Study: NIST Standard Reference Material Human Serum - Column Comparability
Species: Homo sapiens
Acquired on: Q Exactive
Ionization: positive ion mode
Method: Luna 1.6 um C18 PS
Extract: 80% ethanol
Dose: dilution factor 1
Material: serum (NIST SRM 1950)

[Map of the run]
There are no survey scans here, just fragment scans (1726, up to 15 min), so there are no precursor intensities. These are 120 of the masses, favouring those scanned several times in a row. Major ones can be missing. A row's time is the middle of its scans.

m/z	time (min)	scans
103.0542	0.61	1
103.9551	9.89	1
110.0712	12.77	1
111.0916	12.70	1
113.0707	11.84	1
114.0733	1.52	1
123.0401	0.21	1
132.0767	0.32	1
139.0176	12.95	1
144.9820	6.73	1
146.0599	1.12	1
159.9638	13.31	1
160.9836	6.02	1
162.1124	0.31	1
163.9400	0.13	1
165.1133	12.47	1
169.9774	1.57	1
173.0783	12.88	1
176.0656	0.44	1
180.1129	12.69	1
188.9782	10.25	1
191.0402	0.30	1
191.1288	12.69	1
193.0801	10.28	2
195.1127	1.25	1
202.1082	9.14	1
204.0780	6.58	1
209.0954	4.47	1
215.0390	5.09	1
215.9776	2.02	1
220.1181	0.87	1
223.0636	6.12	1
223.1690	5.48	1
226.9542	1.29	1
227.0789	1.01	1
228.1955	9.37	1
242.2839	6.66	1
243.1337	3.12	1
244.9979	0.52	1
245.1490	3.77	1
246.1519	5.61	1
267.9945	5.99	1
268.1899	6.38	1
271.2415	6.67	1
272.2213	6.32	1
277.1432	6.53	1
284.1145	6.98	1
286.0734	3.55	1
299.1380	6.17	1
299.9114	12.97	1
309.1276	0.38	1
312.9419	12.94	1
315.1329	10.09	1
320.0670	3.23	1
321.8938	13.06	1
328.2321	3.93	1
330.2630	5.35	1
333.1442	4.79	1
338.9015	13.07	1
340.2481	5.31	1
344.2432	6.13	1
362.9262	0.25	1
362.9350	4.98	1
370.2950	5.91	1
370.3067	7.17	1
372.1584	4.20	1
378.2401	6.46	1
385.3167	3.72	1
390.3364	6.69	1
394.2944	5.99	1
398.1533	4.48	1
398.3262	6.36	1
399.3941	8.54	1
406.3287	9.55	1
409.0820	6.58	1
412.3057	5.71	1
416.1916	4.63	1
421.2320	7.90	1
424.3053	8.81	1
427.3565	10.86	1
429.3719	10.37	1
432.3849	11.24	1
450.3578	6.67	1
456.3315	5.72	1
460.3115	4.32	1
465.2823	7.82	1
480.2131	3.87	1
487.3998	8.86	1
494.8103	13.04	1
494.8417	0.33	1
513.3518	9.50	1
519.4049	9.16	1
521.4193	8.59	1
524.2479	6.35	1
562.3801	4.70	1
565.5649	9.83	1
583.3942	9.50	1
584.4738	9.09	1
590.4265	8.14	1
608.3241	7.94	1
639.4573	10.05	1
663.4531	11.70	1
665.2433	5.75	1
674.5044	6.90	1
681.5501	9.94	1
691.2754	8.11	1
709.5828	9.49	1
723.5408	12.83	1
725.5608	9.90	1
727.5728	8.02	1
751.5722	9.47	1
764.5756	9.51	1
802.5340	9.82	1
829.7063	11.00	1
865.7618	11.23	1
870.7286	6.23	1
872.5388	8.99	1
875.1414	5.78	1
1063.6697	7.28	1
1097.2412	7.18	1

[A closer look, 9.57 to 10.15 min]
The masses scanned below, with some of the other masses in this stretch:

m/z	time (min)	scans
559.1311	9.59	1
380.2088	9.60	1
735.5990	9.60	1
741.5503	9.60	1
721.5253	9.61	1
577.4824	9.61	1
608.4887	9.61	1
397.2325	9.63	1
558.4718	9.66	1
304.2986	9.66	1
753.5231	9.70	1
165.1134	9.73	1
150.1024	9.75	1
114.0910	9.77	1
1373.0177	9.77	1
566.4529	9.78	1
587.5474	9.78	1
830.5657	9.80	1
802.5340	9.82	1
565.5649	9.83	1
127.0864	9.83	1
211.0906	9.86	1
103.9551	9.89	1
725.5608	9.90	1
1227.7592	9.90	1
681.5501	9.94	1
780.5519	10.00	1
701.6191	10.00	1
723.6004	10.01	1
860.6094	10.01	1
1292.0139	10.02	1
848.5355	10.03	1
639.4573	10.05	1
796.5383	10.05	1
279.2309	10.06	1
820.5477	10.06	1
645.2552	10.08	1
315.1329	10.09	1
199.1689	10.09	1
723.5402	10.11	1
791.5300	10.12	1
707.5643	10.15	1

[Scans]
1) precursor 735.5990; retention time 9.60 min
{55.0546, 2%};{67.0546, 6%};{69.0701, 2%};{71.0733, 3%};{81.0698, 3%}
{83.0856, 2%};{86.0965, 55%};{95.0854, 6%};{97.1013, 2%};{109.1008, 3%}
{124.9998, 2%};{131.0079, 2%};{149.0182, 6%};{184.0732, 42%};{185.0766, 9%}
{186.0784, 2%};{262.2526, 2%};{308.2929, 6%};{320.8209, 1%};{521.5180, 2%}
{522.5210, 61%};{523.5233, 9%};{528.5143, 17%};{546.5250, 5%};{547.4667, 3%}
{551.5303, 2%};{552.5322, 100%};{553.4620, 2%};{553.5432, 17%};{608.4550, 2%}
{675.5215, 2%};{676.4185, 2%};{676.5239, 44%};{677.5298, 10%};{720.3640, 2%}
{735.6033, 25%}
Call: Tentative composition C40H84N2O7P+.

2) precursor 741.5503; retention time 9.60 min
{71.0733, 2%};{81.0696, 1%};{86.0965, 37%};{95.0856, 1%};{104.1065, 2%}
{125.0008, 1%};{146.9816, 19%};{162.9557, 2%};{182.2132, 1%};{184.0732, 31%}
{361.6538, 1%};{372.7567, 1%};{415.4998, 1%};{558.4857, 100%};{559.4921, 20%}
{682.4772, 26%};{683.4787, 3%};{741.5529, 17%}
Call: C39H79N2NaO7P+; most likely C39H79N2O7P as [M+Na]+. No structure assigned. (p = 0.97). Class: Sphingolipids.
Peak assignments:
m/z 86.0965 C5H12N+
m/z 146.9816 C2H5NaO4P+
m/z 682.4772 C36H70NNaO7P+ (loss of C3H9N)
m/z 741.5529 precursor

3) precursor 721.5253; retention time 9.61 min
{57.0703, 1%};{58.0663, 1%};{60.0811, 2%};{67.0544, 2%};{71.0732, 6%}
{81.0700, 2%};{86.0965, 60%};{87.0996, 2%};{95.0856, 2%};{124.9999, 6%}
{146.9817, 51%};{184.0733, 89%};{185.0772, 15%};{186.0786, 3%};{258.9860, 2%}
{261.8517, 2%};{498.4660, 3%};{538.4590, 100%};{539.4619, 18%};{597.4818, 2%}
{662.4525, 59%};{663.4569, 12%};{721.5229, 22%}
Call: C39H75N2NaO6P+; most likely C39H75N2O6P as [M+Na]+. No structure assigned. (p = 0.98). Class: Sphingolipids.
Peak assignments:
m/z 86.0965 C5H12N+
m/z 146.9817 C2H5NaO4P+
m/z 662.4525 C36H66NNaO6P+ (loss of C3H9N)
m/z 721.5229 precursor

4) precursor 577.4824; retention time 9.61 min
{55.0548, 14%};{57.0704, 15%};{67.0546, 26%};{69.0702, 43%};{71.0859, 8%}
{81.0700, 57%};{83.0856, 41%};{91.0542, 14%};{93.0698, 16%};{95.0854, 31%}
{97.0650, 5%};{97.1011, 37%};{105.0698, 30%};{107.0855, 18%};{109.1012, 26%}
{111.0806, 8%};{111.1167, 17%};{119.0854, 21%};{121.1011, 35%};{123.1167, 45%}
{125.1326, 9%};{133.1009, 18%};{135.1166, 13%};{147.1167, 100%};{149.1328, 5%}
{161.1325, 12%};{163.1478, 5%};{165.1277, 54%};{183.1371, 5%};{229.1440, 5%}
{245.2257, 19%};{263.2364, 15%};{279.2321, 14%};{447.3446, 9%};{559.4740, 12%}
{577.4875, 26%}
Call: Tentative composition C36H65O5+. This ion alone may not settle the call. (p = 0.87).
Peak assignments:
m/z 55.0548 C4H7+
m/z 57.0704 C4H9+
m/z 67.0546 C5H7+
m/z 69.0702 C5H9+
m/z 71.0859 C5H11+
m/z 81.0700 C6H9+
m/z 83.0856 C6H11+
m/z 91.0542 C7H7+
m/z 93.0698 C7H9+
m/z 95.0854 C7H11+
m/z 97.0650 C6H9O+
m/z 97.1011 C7H13+
m/z 105.0698 C8H9+
m/z 107.0855 C8H11+
m/z 109.1012 C8H13+
m/z 111.0806 C7H11O+
m/z 111.1167 C8H15+
m/z 119.0854 C9H11+
m/z 121.1011 C9H13+
m/z 123.1167 C9H15+
m/z 125.1326 C9H17+
m/z 133.1009 C10H13+
m/z 135.1166 C10H15+
m/z 147.1167 C11H15+
m/z 149.1328 C11H17+
m/z 161.1325 C12H17+
m/z 163.1478 C12H19+
m/z 165.1277 C11H17O+
m/z 183.1371 C11H19O2+
m/z 229.1440 C12H21O4+
m/z 245.2257 C18H29+
m/z 263.2364 C18H31O+
m/z 279.2321 C18H31O2+
m/z 559.4740 C36H63O4+ (loss of H2O)
m/z 577.4875 precursor

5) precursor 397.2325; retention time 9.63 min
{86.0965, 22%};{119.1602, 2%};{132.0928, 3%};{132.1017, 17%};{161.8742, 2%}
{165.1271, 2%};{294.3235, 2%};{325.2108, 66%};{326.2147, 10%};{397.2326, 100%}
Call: Tentative formulas, best first: C20H33N2O6+ 0.55. Top candidate: [M+H]+ of C20H32N2O6. Assuming C20H33N2O6+: peaks explained: 325.2108 C17H29N2O4+, 132.1017 C6H14NO2+, 86.0965 C5H12N+.

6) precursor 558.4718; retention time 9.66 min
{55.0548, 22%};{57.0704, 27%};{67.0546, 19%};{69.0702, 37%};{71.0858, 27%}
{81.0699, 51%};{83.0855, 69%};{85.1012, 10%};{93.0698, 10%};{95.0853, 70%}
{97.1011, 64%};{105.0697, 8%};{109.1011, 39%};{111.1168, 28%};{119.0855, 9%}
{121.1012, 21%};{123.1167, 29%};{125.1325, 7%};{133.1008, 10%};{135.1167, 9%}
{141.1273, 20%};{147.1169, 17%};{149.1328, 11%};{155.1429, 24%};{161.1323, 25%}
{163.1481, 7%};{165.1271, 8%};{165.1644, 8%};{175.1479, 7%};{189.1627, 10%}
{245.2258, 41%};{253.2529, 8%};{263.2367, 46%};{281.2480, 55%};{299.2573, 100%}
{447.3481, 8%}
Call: C32H64NO6+; most likely C32H60O6 as [M+NH4]+. No structure assigned. (p = 0.92). Class: Fatty Acyls.
Peak assignments:
m/z 55.0548 C4H7+
m/z 57.0704 C4H9+
m/z 67.0546 C5H7+
m/z 69.0702 C5H9+
m/z 71.0858 C5H11+
m/z 81.0699 C6H9+
m/z 83.0855 C6H11+
m/z 85.1012 C6H13+
m/z 93.0698 C7H9+
m/z 95.0853 C7H11+
m/z 97.1011 C7H13+
m/z 105.0697 C8H9+
m/z 109.1011 C8H13+
m/z 111.1168 C8H15+
m/z 119.0855 C9H11+
m/z 121.1012 C9H13+
m/z 123.1167 C9H15+
m/z 125.1325 C9H17+
m/z 133.1008 C10H13+
m/z 135.1167 C10H15+
m/z 141.1273 C9H17O+
m/z 147.1169 C11H15+
m/z 149.1328 C11H17+
m/z 155.1429 C10H19O+
m/z 161.1323 C12H17+
m/z 163.1481 C12H19+
m/z 165.1271 C11H17O+
m/z 165.1644 C12H21+
m/z 175.1479 C13H19+
m/z 189.1627 C14H21+
m/z 245.2258 C18H29+
m/z 253.2529 C17H33O+
m/z 263.2367 C18H31O+
m/z 281.2480 C18H33O2+
m/z 299.2573 C18H35O3+

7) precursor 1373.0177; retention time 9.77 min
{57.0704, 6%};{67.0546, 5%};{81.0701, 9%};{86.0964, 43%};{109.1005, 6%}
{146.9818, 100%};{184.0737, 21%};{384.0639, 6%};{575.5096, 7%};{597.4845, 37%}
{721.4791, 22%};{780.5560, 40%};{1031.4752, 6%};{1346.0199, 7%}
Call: Fragments with one fitting formula: 109.1005 C8H13+, 86.0964 C5H12N+, 81.0701 C6H9+, 67.0546 C5H7+, 57.0704 C4H9+.

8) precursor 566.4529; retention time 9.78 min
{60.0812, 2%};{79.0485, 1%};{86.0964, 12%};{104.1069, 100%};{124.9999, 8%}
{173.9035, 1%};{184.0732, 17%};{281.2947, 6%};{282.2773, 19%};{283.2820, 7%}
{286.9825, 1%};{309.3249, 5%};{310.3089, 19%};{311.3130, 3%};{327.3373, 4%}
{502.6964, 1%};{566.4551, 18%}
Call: Probably LPC O-22:0, C30H64NO6P, as [M+H]+. (p = 0.73).
Peak assignments:
m/z 86.0964 C5H12N+
m/z 104.1069 C5H14NO+
m/z 124.9999 C2H6O4P+
m/z 184.0732 C5H15NO4P+
m/z 566.4551 precursor

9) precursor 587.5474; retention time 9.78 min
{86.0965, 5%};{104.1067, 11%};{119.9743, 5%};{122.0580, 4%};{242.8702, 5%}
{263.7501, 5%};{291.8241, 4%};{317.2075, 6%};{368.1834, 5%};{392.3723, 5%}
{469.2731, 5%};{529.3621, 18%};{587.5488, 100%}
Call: The ion is C36H72N2NaO2+. This ion alone may not settle the call.

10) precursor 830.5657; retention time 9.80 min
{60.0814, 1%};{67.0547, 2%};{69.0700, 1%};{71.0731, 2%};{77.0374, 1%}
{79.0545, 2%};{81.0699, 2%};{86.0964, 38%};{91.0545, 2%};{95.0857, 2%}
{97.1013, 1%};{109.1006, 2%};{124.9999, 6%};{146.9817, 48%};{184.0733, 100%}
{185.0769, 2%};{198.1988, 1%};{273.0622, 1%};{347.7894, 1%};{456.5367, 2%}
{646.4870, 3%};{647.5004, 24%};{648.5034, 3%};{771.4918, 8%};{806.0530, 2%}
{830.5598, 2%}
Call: The ion is C46H82NNaO8P+. (p = 0.92). Class: Glycerophospholipids.
Peak assignments:
m/z 86.0964 C5H12N+
m/z 146.9817 C2H5NaO4P+
m/z 771.4918 C43H73NaO8P+ (loss of C3H9N)
m/z 830.5598 precursor

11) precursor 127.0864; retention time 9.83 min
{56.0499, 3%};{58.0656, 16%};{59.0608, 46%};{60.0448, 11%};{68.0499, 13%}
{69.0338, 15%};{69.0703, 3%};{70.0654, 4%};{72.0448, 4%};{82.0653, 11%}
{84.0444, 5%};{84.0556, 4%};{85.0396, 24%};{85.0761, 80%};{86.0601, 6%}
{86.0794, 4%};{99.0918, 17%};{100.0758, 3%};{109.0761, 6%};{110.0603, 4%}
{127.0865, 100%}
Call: The ion is C6H11N2O+. (p = 1.00).
Peak assignments:
m/z 58.0656 C3H8N+ (loss of C3H3NO)
m/z 59.0608 C2H7N2+ (loss of C4H4O)
m/z 60.0448 C2H6NO+ (loss of C4H5N)
m/z 68.0499 C4H6N+ (loss of C2H5NO)
m/z 69.0338 C4H5O+ (loss of C2H6N2)
m/z 69.0703 C5H9+ (loss of CH2N2O)
m/z 70.0654 C4H8N+ (loss of C2H3NO)
m/z 72.0448 C3H6NO+ (loss of C3H5N)
m/z 82.0653 C5H8N+ (loss of CH3NO)
m/z 84.0444 C4H6NO+ (loss of C2H5N)
m/z 85.0396 C3H5N2O+ (loss of C3H6)
m/z 85.0761 C4H9N2+ (loss of C2H2O)
m/z 86.0601 C4H8NO+ (loss of C2H3N)
m/z 99.0918 C5H11N2+ (loss of CO)
m/z 100.0758 C5H10NO+ (loss of HCN)
m/z 109.0761 C6H9N2+ (loss of H2O)
m/z 110.0603 C6H8NO+ (loss of NH3)
m/z 127.0865 precursor

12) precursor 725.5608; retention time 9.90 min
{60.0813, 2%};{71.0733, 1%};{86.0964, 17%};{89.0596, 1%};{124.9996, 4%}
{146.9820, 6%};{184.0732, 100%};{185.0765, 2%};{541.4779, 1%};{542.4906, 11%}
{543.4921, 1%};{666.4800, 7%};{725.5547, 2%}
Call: Probably SM 36:4;O2, C41H77N2O6P, as [M+H]+. (p = 0.89).
Peak assignments:
m/z 86.0964 C5H12N+
m/z 124.9996 C2H6O4P+
m/z 184.0732 C5H15NO4P+
m/z 725.5547 precursor

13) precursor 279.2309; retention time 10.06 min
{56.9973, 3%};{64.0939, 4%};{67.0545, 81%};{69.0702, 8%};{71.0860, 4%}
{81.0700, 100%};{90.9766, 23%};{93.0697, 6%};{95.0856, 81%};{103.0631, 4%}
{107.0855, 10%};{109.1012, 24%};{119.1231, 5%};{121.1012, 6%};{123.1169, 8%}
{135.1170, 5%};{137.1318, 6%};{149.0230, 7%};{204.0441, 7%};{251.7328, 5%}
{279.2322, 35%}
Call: The ion is C18H31O2+. (p = 1.00).
Peak assignments:
m/z 67.0545 C5H7+
m/z 69.0702 C5H9+
m/z 71.0860 C5H11+
m/z 81.0700 C6H9+
m/z 93.0697 C7H9+
m/z 95.0856 C7H11+
m/z 107.0855 C8H11+
m/z 109.1012 C8H13+
m/z 121.1012 C9H13+
m/z 123.1169 C9H15+
m/z 135.1170 C10H15+
m/z 137.1318 C10H17+
m/z 279.2322 precursor

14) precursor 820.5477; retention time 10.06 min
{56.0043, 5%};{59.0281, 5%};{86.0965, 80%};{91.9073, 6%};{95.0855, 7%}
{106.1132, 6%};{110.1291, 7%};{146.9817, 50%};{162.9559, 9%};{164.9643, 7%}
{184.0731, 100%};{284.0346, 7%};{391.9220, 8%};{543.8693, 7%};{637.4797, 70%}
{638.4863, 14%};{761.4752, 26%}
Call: Tentative composition C44H80NNaO9P+. (p = 0.76).
Peak assignments:
m/z 86.0965 C5H12N+
m/z 95.0855 C7H11+
m/z 146.9817 C2H5NaO4P+
m/z 638.4863 C35H70NNaO5P+
m/z 761.4752 C41H71NaO9P+ (loss of C3H9N)

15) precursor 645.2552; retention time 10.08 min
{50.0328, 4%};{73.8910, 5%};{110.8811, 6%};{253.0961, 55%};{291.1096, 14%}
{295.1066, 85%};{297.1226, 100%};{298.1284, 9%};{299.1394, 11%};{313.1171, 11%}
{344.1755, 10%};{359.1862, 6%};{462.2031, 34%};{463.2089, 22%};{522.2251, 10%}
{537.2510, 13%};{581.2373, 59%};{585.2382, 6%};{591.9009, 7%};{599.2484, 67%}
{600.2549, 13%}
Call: Tentative composition C34H37N4O9+. (p = 0.69).
Peak assignments:
m/z 253.0961 C15H13N2O2+
m/z 291.1096 C13H15N4O4+
m/z 295.1066 C17H15N2O3+
m/z 297.1226 C17H17N2O3+
m/z 299.1394 C17H19N2O3+
m/z 313.1171 C17H17N2O4+
m/z 344.1755 C22H22N3O+
m/z 462.2031 C26H28N3O5+
m/z 463.2089 C23H31N2O8+
m/z 537.2510 C32H33N4O4+
m/z 581.2373 C33H33N4O6+ (loss of CH2O2 + H2O)
m/z 599.2484 C33H35N4O7+ (loss of CH2O2)

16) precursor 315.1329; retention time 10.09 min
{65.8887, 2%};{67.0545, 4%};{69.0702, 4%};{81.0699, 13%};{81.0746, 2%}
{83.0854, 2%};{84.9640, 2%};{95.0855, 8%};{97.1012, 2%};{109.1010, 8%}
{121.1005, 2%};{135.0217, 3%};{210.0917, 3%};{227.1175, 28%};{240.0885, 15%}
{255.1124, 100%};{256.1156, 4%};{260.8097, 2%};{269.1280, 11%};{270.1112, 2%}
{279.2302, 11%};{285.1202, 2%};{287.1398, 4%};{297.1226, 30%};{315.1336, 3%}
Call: C17H19N2O4+; most likely C17H18N2O4 as [M+H]+. No structure assigned. (p = 0.95).
Peak assignments:
m/z 67.0545 C5H7+
m/z 81.0699 C6H9+
m/z 95.0855 C7H11+
m/z 109.1010 C8H13+
m/z 227.1175 C14H15N2O+ (loss of C3H4O3)
m/z 240.0885 C14H12N2O2+•
m/z 255.1124 C15H15N2O2+ (loss of C2H4O2)
m/z 269.1280 C16H17N2O2+ (loss of CH2O2)
m/z 297.1226 C17H17N2O3+ (loss of H2O)
m/z 315.1336 precursor

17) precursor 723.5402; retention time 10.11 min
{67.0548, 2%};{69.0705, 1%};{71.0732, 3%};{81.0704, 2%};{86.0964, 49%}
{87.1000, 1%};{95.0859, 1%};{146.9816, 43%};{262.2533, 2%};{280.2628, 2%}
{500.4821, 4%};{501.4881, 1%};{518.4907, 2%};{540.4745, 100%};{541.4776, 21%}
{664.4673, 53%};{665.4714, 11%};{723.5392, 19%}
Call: The ion is C39H77N2NaO6P+. (p = 0.98). Class: Sphingolipids.
Peak assignments:
m/z 86.0964 C5H12N+
m/z 146.9816 C2H5NaO4P+
m/z 540.4745 C34H63NNaO2+
m/z 664.4673 C36H68NNaO6P+ (loss of C3H9N)
m/z 723.5392 precursor

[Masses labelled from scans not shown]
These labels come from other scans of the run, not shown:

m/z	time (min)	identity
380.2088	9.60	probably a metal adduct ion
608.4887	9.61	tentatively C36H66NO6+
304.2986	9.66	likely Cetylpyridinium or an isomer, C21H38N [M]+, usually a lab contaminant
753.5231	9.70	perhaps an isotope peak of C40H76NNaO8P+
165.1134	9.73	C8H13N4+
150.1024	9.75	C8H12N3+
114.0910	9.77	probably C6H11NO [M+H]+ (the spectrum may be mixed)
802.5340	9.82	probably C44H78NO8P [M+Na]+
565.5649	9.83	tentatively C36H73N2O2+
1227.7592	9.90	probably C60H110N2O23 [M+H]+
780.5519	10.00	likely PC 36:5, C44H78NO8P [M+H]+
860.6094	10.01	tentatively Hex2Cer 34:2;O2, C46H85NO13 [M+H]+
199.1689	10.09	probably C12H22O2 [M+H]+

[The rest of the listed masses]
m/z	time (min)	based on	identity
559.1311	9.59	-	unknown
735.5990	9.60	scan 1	tentatively C40H84N2O7P+
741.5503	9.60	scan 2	probably C39H79N2O7P [M+Na]+
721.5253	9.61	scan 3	probably C39H75N2O6P [M+Na]+
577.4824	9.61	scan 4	tentatively C36H65O5+
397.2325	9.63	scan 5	unknown
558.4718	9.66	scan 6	probably C32H60O6 [M+NH4]+
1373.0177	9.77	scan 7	unknown
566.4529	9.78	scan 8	likely LPC O-22:0, C30H64NO6P [M+H]+
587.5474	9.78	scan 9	probably C36H72N2NaO2+
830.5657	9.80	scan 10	C46H82NNaO8P+
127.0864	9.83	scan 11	C6H11N2O+
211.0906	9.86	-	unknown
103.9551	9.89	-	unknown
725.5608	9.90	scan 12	likely SM 36:4;O2, C41H77N2O6P [M+H]+
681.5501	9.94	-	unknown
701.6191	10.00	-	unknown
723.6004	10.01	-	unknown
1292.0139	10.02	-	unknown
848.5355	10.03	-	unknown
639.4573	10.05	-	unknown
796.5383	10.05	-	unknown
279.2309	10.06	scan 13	C18H31O2+
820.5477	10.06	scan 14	tentatively C44H80NNaO9P+
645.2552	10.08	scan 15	tentatively C34H37N4O9+
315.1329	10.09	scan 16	probably C17H18N2O4 [M+H]+
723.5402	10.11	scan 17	C39H77N2NaO6P+
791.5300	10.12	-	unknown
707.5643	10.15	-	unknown